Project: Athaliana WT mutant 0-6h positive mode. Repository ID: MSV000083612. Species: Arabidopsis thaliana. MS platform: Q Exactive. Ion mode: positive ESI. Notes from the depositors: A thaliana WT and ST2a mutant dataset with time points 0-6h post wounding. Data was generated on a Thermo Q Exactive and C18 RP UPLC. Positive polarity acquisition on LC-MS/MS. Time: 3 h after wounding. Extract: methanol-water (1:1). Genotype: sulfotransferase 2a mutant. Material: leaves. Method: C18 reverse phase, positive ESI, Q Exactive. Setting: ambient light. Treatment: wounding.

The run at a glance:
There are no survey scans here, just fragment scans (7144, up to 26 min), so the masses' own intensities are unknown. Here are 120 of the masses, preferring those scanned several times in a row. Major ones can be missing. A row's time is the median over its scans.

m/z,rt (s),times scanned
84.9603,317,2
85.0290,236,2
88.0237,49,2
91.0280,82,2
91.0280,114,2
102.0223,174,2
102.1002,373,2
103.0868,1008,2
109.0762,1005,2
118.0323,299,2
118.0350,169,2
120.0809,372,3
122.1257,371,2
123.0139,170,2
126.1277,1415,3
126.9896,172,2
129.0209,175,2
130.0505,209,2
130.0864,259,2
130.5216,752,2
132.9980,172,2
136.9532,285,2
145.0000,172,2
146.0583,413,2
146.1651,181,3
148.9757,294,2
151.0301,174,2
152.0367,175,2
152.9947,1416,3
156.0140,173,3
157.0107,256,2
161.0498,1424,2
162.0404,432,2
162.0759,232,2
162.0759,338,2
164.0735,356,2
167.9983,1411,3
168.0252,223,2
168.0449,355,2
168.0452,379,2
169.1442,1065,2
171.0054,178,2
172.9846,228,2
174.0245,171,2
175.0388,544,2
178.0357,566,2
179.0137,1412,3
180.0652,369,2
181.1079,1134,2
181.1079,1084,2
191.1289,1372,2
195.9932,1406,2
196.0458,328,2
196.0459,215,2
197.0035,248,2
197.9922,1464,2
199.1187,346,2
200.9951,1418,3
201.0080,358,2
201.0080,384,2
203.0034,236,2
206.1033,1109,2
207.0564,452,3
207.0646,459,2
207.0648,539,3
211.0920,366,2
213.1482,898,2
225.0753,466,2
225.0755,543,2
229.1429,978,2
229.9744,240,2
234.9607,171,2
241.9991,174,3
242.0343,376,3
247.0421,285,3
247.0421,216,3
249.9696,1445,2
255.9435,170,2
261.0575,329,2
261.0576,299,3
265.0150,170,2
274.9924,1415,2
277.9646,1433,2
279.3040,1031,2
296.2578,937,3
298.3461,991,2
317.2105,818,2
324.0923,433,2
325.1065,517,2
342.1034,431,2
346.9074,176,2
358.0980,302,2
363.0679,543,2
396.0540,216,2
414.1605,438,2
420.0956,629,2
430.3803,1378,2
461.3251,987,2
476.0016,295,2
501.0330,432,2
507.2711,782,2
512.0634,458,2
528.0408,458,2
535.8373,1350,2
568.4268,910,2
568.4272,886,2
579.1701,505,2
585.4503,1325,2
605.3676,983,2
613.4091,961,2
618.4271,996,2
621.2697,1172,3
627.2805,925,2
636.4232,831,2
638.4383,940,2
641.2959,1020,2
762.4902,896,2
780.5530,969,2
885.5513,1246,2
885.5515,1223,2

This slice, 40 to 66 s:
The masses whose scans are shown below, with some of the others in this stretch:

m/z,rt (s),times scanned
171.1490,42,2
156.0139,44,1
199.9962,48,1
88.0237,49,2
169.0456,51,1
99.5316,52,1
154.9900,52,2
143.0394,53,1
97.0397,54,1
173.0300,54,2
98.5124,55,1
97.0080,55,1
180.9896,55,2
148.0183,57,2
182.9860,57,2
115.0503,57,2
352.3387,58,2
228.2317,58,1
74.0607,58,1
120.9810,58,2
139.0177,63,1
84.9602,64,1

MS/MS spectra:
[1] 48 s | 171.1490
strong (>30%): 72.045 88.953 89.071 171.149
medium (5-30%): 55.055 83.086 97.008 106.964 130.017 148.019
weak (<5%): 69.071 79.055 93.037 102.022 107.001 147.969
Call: Likely formula C9H18N2O ([M+H]+, ion C9H19N2O+). Confidence 0.86.
Structure candidates for C9H18N2O [M+H]+, most likely first:
3-Cyclohexyl-1,1-dimethylurea, CN(C)C(=O)NC1CCCCC1 36%
none of these 64%
Assigned peaks:
171.149: precursor
89.071: C3H9N2O+
83.086: C6H11+
79.055: C6H7+
72.045: C3H6NO+
69.071: C5H9+
55.055: C4H7+

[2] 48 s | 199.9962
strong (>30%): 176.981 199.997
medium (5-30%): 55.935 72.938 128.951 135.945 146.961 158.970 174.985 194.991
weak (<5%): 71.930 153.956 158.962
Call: Likely inorganic or metal-containing ion. Confidence 0.80.

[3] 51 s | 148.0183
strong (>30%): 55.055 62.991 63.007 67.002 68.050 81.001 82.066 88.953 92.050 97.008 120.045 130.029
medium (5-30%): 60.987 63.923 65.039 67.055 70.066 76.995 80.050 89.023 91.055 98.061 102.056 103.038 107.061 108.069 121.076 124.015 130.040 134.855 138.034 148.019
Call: Small ions: 80.050 C5H6N+, 68.050 C4H6N+, 67.055 C5H7+, 65.039 C5H5+, 55.055 C4H7+.

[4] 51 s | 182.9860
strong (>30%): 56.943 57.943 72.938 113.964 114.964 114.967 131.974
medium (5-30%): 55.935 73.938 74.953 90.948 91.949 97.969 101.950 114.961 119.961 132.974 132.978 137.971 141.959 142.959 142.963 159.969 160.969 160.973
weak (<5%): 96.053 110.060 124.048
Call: Likely inorganic or metal-containing ion. Confidence 0.80.

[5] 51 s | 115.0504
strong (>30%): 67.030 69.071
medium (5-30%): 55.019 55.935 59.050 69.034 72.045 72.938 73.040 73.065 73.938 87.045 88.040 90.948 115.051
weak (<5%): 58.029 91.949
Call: Tentative composition C4H7N2O2+. Confidence 0.66.
Assigned peaks:
115.051: precursor
88.040: C3H6NO2+
73.040: C2H5N2O+
72.045: C3H6NO+
67.030: C3H3N2+
59.050: C3H7O+
58.029: C2H4NO+
55.019: C3H3O+

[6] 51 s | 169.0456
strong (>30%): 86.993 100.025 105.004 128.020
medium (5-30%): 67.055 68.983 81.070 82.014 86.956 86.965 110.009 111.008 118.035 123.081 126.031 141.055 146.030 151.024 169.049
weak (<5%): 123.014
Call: Probably not a sample metabolite as such: magnesium adduct ion, MgC5H9N2O3+. Confidence 0.85.

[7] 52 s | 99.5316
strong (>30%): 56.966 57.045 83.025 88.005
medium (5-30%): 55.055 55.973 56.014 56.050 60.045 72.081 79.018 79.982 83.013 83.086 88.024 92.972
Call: Unknown.

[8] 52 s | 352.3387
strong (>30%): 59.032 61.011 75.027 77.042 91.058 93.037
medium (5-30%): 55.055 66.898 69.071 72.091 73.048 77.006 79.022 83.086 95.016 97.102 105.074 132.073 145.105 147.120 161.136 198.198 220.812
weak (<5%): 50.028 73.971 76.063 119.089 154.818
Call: Small ions: 97.102 C7H13+, 83.086 C6H11+, 69.071 C5H9+, 55.055 C4H7+.

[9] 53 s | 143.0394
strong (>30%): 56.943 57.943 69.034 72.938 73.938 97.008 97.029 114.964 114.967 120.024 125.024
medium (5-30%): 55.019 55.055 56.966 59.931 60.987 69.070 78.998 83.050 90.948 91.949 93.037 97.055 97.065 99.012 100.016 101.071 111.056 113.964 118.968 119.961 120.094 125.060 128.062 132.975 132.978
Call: Small ions: 97.065 C6H9O+, 83.050 C5H7O+, 69.070 C5H9+, 69.034 C4H5O+, 55.055 C4H7+.

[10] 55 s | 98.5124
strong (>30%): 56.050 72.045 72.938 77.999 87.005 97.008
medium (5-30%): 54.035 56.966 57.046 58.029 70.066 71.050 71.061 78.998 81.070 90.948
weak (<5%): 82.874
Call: Unassigned.

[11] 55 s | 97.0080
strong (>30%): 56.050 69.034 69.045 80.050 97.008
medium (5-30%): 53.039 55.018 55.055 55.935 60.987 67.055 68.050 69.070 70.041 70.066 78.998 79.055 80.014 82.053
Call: Losses from the precursor: H2O to 78.998, 2 H2O to 60.987.

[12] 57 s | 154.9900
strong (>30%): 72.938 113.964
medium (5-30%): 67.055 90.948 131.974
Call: Probably not a sample metabolite as such: iron adduct ion, FeC4H7N2O+. Confidence 0.97.

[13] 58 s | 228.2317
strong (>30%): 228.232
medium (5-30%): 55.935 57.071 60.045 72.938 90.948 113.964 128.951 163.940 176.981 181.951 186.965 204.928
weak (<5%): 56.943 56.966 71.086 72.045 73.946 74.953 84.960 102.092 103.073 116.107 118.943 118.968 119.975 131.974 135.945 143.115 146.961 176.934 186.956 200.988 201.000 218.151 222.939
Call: Tentative composition C14H30NO+.

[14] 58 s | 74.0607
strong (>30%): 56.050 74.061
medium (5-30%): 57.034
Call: Tentative composition C3H8NO+. Confidence 0.89.
Structure candidates for C3H7NO [M+H]+, most likely first:
2-aminoprop-2-en-1-ol, C=C(N)CO 15%
N-Methylacetamide, CNC(C)=O 11%
Propanamide, CCC(N)=O 9%
3-aminoprop-2-en-1-ol, NC=CCO 8%
Aminoacetone, CC(=O)CN 7%
none of these 50%
Assigned peaks:
74.061: precursor
57.034: C3H5O+
56.050: C3H6N+

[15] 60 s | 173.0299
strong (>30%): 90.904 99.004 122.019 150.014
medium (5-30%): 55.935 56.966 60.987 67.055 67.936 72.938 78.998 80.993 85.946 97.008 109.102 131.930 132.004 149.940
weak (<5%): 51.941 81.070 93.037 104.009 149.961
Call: No confident match or formula.

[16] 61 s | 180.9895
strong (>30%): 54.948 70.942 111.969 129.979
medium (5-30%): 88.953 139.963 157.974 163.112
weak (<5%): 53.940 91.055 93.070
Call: Likely inorganic or metal-containing ion. This scan alone may not settle the call. Confidence 0.78.

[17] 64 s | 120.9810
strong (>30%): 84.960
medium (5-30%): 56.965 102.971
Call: Likely inorganic or metal-containing ion. Confidence 0.80.

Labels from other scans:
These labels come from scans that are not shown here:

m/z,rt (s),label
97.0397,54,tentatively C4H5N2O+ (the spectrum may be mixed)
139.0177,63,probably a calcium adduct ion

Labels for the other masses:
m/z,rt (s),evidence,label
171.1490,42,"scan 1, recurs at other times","probably C9H18N2O [M+H]+ (perhaps background, or a peak's tail)"
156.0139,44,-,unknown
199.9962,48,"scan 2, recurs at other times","probably an inorganic or metal-containing ion (perhaps background, or a peak's tail)"
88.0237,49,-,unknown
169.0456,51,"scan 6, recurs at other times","probably a magnesium adduct ion (perhaps background, or a peak's tail)"
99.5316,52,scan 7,unknown
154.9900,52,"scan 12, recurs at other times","probably an iron adduct ion (perhaps background, or a peak's tail)"
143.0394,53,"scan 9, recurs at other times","unknown (perhaps background, or a peak's tail)"
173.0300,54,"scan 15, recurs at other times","unknown (perhaps background, or a peak's tail)"
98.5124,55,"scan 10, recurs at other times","unknown (perhaps background, or a peak's tail)"
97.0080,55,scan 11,unknown
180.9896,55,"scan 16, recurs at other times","probably an inorganic or metal-containing ion (perhaps background, or a peak's tail)"
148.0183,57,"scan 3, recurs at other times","unknown (perhaps background, or a peak's tail)"
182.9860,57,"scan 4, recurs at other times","probably an inorganic or metal-containing ion (perhaps background, or a peak's tail)"
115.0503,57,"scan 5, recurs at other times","tentatively C4H7N2O2+ (perhaps background, or a peak's tail)"
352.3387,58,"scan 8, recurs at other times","unknown (perhaps background, or a peak's tail)"
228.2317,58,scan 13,tentatively C14H30NO+
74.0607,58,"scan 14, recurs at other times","tentatively C3H8NO+ (perhaps background, or a peak's tail)"
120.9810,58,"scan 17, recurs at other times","probably an inorganic or metal-containing ion (perhaps background, or a peak's tail)"
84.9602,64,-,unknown